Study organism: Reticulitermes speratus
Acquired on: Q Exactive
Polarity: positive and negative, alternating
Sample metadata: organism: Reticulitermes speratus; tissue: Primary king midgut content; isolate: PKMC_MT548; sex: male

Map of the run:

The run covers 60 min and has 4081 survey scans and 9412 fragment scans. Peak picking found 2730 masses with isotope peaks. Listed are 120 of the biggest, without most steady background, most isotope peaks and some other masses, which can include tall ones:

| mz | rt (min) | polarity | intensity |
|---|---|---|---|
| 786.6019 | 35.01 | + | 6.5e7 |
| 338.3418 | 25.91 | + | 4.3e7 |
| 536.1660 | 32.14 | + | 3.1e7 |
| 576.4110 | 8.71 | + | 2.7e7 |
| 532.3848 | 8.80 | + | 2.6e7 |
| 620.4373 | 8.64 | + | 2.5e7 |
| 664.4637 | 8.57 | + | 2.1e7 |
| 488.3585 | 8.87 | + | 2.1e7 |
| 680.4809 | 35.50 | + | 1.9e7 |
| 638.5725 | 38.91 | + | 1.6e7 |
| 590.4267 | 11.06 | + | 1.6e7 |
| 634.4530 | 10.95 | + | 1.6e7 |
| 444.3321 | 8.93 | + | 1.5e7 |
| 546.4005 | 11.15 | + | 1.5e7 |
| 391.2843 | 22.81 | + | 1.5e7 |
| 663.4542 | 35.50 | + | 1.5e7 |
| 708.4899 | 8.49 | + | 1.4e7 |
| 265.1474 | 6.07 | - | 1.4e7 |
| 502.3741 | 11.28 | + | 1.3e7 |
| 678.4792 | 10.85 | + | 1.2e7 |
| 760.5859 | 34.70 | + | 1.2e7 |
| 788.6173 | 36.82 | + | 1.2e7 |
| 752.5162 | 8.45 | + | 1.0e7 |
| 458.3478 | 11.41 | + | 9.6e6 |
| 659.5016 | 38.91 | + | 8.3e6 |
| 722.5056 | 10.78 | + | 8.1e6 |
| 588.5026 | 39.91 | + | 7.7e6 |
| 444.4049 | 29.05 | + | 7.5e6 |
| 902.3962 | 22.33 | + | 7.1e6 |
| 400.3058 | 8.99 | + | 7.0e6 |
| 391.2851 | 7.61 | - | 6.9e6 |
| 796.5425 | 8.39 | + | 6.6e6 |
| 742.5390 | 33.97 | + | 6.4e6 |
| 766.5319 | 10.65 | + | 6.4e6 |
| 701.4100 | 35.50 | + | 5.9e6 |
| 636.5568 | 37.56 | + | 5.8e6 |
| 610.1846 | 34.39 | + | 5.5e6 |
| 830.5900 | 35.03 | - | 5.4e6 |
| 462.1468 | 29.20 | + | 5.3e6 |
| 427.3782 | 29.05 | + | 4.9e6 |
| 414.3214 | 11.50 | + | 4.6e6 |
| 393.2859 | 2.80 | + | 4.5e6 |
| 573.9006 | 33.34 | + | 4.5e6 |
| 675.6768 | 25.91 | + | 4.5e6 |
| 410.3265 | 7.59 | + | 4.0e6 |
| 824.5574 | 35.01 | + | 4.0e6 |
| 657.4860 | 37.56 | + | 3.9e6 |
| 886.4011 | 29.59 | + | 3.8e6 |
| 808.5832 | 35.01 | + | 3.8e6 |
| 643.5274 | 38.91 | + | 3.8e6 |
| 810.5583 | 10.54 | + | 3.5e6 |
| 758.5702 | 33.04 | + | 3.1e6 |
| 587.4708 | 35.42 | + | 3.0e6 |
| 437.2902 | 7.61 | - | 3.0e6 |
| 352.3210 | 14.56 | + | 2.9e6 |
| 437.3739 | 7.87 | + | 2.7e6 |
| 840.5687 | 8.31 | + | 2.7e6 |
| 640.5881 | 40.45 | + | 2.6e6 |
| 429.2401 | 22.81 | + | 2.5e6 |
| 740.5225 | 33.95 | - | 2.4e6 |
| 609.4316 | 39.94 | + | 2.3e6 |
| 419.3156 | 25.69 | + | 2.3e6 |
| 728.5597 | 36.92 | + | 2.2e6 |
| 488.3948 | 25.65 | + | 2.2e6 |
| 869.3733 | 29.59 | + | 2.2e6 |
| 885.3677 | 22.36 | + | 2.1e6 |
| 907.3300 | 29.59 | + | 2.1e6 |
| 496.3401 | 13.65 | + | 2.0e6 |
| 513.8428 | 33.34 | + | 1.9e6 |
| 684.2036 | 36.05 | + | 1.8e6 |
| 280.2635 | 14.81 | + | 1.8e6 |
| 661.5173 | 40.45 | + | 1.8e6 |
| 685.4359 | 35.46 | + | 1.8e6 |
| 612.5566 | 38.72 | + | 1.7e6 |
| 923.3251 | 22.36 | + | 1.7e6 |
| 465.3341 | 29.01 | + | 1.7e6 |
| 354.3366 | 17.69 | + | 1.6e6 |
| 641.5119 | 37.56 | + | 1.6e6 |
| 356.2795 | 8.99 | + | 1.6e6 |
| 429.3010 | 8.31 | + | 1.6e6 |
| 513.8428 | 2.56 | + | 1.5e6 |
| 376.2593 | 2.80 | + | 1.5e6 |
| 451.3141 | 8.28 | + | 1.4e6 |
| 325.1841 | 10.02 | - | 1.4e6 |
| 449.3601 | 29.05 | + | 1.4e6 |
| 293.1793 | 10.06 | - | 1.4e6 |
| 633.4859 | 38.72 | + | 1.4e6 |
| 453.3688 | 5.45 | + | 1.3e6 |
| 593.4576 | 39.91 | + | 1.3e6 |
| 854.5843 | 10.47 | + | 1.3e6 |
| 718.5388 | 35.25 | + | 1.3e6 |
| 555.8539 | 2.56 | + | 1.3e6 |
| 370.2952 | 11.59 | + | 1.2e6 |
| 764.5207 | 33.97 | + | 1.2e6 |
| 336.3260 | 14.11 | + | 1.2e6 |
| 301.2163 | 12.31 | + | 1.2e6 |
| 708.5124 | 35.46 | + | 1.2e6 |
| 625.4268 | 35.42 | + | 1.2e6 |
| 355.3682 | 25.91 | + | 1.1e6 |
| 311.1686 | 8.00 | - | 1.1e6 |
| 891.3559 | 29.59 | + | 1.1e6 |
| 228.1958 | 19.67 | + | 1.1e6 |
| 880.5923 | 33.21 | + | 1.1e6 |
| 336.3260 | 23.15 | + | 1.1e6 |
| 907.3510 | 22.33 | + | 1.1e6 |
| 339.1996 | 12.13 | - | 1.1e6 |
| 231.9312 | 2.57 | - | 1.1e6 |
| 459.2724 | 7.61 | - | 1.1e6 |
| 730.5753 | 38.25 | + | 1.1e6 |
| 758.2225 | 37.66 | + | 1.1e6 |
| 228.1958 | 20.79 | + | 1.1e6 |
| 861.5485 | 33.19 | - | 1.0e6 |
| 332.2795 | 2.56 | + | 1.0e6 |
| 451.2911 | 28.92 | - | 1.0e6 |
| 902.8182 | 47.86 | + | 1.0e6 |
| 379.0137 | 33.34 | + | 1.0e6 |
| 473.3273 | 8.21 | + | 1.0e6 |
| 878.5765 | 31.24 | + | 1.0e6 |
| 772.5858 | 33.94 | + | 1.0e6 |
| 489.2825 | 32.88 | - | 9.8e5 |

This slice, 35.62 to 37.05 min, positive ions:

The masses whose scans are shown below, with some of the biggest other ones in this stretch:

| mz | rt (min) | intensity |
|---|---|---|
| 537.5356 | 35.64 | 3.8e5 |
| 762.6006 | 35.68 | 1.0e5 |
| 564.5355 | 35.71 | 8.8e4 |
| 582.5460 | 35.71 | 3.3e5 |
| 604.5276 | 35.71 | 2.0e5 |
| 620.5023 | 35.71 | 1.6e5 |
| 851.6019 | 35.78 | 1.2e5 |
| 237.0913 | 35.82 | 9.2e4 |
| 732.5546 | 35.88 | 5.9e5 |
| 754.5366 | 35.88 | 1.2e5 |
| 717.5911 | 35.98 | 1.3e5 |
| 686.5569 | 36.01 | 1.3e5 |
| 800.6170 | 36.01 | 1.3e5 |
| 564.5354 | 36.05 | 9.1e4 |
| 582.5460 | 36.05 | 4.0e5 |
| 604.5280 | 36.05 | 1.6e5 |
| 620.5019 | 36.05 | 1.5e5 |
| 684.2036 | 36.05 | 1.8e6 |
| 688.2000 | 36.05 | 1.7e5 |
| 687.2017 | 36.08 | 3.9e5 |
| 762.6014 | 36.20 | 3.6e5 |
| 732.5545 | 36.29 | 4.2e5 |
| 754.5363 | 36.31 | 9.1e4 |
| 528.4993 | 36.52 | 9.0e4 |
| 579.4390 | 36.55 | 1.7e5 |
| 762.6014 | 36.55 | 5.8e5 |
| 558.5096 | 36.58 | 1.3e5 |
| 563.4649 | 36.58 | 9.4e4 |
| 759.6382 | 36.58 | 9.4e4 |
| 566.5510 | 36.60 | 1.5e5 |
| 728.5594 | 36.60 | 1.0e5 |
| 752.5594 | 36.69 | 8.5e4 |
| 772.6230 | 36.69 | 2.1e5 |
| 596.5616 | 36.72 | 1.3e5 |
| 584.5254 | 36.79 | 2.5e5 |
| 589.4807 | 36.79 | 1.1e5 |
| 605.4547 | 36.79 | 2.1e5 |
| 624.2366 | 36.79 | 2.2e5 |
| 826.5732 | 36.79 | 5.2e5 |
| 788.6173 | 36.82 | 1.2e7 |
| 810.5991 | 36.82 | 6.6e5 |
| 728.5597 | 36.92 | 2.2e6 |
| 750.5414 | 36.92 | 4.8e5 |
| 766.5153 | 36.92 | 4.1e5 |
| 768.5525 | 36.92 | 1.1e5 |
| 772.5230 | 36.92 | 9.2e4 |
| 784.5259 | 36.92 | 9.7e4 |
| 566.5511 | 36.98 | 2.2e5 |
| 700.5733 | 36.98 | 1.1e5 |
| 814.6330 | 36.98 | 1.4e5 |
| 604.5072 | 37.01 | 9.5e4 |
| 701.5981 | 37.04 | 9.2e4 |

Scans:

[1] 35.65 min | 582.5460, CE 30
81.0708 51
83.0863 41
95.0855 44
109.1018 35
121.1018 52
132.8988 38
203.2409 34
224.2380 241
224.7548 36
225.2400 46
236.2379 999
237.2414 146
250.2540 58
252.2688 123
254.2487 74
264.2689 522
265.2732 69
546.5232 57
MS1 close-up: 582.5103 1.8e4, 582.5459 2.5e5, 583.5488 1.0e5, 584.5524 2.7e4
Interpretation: Composition C36H72NO4+; not identified further. (p = 0.98). Class: Sphingolipids.
Fragment ions:
264.2689 C18H34N+
254.2487 C16H32NO+
252.2688 C17H34N+
250.2540 C17H32N+
236.2379 C16H30N+
224.2380 C15H30N+
121.1018 C9H13+
95.0855 C7H11+
83.0863 C6H11+
81.0708 C6H9+

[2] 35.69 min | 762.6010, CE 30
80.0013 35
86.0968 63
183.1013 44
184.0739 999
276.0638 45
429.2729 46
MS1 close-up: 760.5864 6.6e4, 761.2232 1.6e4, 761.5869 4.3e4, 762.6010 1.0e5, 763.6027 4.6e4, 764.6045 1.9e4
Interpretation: Level 3: PC 34:0 | C42H84NO8P | [M+H]+. Only the total of carbons and double bonds is known.
Fragment ions:
276.0638 C10H15NO6P+
184.0739 C5H15NO4P+
183.1013 C10H15O3+
86.0968 C5H12N+

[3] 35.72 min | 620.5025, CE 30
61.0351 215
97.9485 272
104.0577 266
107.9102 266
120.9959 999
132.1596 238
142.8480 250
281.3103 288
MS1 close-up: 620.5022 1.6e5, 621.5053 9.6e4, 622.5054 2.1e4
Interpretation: Elutes with scan 1, and the two masses fit one molecule, C36H71NO4, as [M+H]+ there and [M+K]+ here. The ion is then C36H71KNO4+.

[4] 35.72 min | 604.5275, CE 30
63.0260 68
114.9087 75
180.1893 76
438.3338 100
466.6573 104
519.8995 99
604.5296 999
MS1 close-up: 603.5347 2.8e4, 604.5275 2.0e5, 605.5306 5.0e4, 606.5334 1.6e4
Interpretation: Elutes with scan 1, and together they fit one molecule, C36H71NO4, as [M+H]+ there and [M+Na]+ here. That would make the ion C36H71NNaO4+.

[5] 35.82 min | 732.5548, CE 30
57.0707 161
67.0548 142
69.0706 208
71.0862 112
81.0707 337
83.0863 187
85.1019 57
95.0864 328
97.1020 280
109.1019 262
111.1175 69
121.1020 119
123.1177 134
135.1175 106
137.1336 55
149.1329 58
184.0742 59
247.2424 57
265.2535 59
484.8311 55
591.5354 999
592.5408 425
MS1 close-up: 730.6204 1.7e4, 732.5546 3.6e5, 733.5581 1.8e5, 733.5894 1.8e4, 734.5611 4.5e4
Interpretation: Composition C40H79NO8P+; not identified further. (p = 0.99). Class: Glycerophospholipids.
Fragment ions:
591.5354 C38H71O4+
265.2535 C18H33O+
247.2424 C18H31+
184.0742 C5H15NO4P+
149.1329 C11H17+
137.1336 C10H17+
135.1175 C10H15+
123.1177 C9H15+
121.1020 C9H13+
111.1175 C8H15+
109.1019 C8H13+
97.1020 C7H13+
95.0864 C7H11+
85.1019 C6H13+
83.0863 C6H11+
81.0707 C6H9+
71.0862 C5H11+
69.0706 C5H9+
67.0548 C5H7+
57.0707 C4H9+

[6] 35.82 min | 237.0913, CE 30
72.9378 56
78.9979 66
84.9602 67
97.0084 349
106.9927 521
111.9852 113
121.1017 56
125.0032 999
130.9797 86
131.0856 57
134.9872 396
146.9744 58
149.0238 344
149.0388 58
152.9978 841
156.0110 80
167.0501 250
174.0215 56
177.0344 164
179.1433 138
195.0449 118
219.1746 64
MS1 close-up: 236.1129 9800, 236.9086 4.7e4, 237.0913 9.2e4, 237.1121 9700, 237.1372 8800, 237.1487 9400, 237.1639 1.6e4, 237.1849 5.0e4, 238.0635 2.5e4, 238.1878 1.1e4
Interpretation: No formula scored well. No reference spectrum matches. The spectrum may be mixed.

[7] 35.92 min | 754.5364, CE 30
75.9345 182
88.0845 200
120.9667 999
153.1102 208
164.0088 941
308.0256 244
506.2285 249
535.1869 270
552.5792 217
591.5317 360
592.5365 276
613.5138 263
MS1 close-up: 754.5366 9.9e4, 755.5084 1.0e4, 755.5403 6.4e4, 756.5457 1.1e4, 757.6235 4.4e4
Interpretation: Tentative composition C40H78NNaO8P+.

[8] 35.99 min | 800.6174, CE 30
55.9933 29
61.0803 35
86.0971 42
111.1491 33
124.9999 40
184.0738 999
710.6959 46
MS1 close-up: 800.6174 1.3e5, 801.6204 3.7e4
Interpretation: Composition C45H87NO8P+; not identified further. (p = 1.00).
Fragment ions:
184.0738 C5H15NO4P+
86.0971 C5H12N+

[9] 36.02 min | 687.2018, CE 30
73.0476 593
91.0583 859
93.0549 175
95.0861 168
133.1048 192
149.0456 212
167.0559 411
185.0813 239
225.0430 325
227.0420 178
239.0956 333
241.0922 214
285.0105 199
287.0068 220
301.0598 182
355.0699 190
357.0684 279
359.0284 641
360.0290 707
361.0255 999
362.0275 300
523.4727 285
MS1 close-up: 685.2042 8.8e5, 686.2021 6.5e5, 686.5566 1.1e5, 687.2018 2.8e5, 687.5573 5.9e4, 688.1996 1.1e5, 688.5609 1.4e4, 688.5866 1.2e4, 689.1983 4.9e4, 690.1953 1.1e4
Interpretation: Likely siloxane background ion. (p = 0.95)

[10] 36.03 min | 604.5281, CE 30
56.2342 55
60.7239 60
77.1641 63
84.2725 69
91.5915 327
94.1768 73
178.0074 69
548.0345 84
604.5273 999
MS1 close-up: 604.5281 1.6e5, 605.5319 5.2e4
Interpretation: Composition C36H71NNaO4+; not identified further. Another ion of the same compound would help confirm this.

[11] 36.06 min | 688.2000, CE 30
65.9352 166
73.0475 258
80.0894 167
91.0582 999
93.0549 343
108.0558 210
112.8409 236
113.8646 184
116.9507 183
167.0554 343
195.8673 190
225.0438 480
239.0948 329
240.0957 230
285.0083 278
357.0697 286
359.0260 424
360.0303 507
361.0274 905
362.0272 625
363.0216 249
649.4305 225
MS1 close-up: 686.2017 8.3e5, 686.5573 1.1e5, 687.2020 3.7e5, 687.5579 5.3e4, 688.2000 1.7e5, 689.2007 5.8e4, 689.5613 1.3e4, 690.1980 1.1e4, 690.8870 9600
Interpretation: No formula scored well. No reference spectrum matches.

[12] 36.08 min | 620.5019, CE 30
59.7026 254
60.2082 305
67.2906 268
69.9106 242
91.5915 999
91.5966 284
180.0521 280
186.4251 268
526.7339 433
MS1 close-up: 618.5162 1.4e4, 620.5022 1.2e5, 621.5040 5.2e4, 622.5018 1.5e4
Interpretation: Elutes with scan 10, and the two masses fit one molecule, C36H71NO4, as [M+Na]+ there and [M+K]+ here. So this ion is probably C36H71KNO4+.

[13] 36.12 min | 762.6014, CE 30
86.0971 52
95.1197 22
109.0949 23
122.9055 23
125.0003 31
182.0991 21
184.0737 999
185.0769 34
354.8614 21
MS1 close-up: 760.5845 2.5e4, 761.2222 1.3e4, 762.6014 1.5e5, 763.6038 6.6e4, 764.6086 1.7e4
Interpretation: Level 3: PC 34:0 | C42H84NO8P | [M+H]+. Sum composition; the individual chains are not resolved.
Fragment ions:
184.0737 C5H15NO4P+
86.0971 C5H12N+

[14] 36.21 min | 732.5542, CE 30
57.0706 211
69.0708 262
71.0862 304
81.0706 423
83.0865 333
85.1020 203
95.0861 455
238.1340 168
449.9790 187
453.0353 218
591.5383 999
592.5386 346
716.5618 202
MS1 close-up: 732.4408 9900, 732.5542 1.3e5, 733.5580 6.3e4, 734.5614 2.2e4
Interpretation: Level 3: PE 35:1 | C40H78NO8P | [M+H]+.
Fragment ions:
95.0861 C7H11+
85.1020 C6H13+
83.0865 C6H11+
81.0706 C6H9+
71.0862 C5H11+
69.0708 C5H9+
57.0706 C4H9+

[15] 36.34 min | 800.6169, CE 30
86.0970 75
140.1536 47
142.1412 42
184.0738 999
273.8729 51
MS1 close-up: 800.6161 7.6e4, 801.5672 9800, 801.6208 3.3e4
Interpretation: Composition C45H87NO8P+; not identified further. (p = 0.92).
Fragment ions:
184.0738 C5H15NO4P+
86.0970 C5H12N+

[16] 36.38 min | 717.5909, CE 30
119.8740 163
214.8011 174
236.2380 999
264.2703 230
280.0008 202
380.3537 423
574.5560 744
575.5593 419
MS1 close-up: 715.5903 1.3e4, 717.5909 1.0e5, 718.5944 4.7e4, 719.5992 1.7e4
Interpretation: Tentative composition C40H82N2O6P+. (p = 0.71).
Fragment ions:
574.5560 C38H72NO2+
380.3537 C24H46NO2+
264.2703 C18H34N+
236.2380 C16H30N+

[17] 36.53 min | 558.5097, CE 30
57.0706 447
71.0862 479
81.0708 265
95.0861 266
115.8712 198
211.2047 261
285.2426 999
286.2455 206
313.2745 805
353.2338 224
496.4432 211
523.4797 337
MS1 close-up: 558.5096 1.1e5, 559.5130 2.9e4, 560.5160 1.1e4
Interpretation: Likely formula C33H64O5 ([M+NH4]+, ion C33H68NO5+). (p = 0.96). Class: Glycerolipids.
Fragment ions:
313.2745 C19H37O3+
285.2426 C17H33O3+
95.0861 C7H11+
81.0708 C6H9+
71.0862 C5H11+
57.0706 C4H9+

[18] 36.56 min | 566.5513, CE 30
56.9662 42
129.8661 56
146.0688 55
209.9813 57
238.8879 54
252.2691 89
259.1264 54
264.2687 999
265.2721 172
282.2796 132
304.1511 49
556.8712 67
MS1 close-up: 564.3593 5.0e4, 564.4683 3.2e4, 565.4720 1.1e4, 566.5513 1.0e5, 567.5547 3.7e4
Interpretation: Lipid: Cer 18:1;O2/18:0 (C36H71NO3, [M+H]+). Double-bond positions are not determined.
Fragment ions:
282.2796 C18H36NO+
264.2687 C18H34N+
252.2691 C17H34N+

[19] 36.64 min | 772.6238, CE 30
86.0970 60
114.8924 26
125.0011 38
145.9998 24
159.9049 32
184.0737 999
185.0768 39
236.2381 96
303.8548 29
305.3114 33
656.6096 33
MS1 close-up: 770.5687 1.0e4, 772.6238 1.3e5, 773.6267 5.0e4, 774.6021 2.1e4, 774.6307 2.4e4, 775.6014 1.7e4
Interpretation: [M+H]+ of PC O-36:2, C44H86NO7P (rule-based lipid annotation). Only the total of carbons and double bonds is known.
Fragment ions:
236.2381 C16H30N+
184.0737 C5H15NO4P+
86.0970 C5H12N+

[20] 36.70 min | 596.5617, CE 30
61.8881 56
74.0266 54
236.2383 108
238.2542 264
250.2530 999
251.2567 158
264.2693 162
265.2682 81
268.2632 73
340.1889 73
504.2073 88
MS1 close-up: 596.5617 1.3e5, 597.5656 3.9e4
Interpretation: Probably Cer 37:1;O3, C37H73NO4, as [M+H]+. (p = 0.84).
Fragment ions:
264.2693 C18H34N+
250.2530 C17H32N+
238.2542 C16H32N+
236.2383 C16H30N+

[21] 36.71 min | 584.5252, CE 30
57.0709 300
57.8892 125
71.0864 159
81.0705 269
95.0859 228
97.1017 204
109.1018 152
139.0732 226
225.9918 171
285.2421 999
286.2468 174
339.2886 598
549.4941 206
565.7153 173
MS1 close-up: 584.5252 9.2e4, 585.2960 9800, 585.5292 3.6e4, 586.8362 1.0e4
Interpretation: Composition C35H70NO5+; not identified further. A better scan would help confirm this.

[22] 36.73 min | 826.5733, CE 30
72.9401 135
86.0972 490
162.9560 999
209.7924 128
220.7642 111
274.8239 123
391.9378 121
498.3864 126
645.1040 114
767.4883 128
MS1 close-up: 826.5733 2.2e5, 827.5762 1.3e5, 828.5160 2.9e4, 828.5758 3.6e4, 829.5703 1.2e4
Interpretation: [M+K]+ of PC 36:1, C44H86NO8P. Another ion of the same compound would help confirm this. (p = 0.90).
Fragment ions:
162.9560 C2H5KO4P+
86.0972 C5H12N+

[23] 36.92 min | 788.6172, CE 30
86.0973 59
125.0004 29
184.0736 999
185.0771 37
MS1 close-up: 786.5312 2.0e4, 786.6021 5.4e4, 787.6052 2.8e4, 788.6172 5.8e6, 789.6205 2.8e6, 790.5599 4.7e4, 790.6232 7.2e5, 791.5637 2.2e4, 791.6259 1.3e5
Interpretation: Comes out with scan 22, and together they fit one molecule, C44H86NO8P, as [M+K]+ there and [M+H]+ here. [M+H]+ of PC 36:1, C44H86NO8P (rule-based lipid annotation). Sum composition; the individual chains are not resolved.
Fragment ions:
184.0736 C5H15NO4P+
86.0973 C5H12N+

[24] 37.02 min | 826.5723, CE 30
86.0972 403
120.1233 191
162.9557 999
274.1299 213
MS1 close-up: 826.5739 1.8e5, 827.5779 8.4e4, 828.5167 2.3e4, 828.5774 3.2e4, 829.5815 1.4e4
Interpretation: Probably PC 36:1, C44H86NO8P, as [M+K]+. Another ion of the same compound would help confirm this. (p = 0.75).
Fragment ions:
162.9557 C2H5KO4P+
86.0972 C5H12N+

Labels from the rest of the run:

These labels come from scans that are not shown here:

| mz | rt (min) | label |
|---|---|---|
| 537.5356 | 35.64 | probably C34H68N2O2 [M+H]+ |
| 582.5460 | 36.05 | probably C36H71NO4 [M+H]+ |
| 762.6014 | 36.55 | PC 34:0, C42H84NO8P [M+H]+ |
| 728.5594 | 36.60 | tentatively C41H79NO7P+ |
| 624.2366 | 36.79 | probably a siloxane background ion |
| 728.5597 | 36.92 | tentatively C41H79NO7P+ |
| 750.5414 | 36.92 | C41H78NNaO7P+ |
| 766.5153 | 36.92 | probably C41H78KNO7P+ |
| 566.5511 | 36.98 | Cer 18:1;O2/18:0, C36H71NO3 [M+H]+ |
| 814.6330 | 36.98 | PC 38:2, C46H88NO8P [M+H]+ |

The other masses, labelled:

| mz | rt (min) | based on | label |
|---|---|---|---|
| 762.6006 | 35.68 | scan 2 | PC 34:0, C42H84NO8P [M+H]+ |
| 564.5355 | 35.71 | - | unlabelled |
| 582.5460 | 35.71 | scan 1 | C36H72NO4+, which with 604.5276 and 620.5023 fits [M+H]+ of C36H71NO4 |
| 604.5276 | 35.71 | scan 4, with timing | probably [M+Na]+ of the molecule that gives 582.5460 (C36H71NO4) |
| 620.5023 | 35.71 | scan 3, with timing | probably [M+K]+ of the molecule that gives 582.5460 (C36H71NO4) |
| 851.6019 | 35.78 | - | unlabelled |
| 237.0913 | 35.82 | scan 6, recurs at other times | unlabelled (perhaps background, or a peak's tail) |
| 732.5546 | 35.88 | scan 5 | C40H79NO8P+ |
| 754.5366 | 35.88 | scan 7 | tentatively C40H78NNaO8P+ |
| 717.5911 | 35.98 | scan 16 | tentatively C40H82N2O6P+ |
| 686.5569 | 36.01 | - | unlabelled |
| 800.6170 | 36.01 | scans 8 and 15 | C45H87NO8P+ |
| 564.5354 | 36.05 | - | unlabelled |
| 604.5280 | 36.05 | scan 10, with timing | probably [M+Na]+ of the molecule that gives 582.5460 (C36H71NO4) |
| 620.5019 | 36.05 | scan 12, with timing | probably [M+K]+ of the molecule that gives 582.5460 (C36H71NO4) |
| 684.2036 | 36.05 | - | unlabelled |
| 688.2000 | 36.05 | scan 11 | unlabelled |
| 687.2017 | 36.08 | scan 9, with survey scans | probably an isotope peak of 684.2036 |
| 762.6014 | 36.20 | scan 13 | PC 34:0, C42H84NO8P [M+H]+ |
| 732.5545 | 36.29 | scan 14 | PE 35:1, C40H78NO8P [M+H]+ |
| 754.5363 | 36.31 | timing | probably [M+Na]+ of the molecule that gives 732.5545 (PE 35:1) |
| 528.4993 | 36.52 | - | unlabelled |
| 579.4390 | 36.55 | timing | probably [M+K]+ of the molecule that gives 558.5096 (C33H64O5) |
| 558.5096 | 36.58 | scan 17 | probably C33H64O5 [M+NH4]+ |
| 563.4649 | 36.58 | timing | probably [M+Na]+ of the molecule that gives 558.5096 (C33H64O5) |
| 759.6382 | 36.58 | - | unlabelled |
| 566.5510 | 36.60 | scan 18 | Cer 18:1;O2/18:0, C36H71NO3 [M+H]+ |
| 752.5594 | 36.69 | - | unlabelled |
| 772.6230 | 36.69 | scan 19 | PC O-36:2, C44H86NO7P [M+H]+ |
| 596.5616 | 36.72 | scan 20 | likely Cer 37:1;O3, C37H73NO4 [M+H]+ |
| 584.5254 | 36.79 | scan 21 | probably C35H70NO5+, which with 589.4807 and 605.4547 fits [M+NH4]+ of C35H66O5 |
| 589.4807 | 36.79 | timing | probably [M+Na]+ of the molecule that gives 584.5254 (C35H66O5) |
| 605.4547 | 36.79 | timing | probably [M+K]+ of the molecule that gives 584.5254 (C35H66O5) |
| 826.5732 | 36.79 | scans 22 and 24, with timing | probably [M+K]+ of the molecule that gives 788.6173 (PC 36:1) |
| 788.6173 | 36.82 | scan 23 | PC 36:1, C44H86NO8P [M+H]+ |
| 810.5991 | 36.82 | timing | probably [M+Na]+ of the molecule that gives 788.6173 (PC 36:1) |
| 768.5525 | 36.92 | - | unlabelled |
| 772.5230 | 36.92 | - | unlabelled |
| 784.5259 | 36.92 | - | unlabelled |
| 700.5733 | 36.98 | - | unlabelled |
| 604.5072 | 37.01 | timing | probably [M+K]+ of the molecule that gives 566.5511 (Cer 18:1;O2/18:0) |
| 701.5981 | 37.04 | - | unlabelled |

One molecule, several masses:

- At 35.71 min, 3 masses probably come from one molecule, C36H71NO4: 582.5460 [M+H]+, 604.5276 [M+Na]+ and 620.5023 [M+K]+.
- At 36.05 min, 3 masses probably come from one molecule, C36H71NO4: 582.5460 [M+H]+, 604.5280 [M+Na]+ and 620.5019 [M+K]+.
- At 36.29 min, 2 masses probably come from one molecule, PE 35:1 (C40H78NO8P): 732.5545 [M+H]+ and 754.5363 [M+Na]+.
- At 36.58 min, 3 masses probably come from one molecule, C33H64O5: 558.5096 [M+NH4]+, 563.4649 [M+Na]+ and 579.4390 [M+K]+.
- At 36.79 min, 3 masses probably come from one molecule, C35H66O5: 584.5254 [M+NH4]+, 589.4807 [M+Na]+ and 605.4547 [M+K]+.
- At 36.82 min, 3 masses probably come from one molecule, PC 36:1 (C44H86NO8P): 788.6173 [M+H]+, 810.5991 [M+Na]+ and 826.5732 [M+K]+.
- At 36.98 min, 2 masses probably come from one molecule, Cer 18:1;O2/18:0 (C36H71NO3): 566.5511 [M+H]+ and 604.5072 [M+K]+.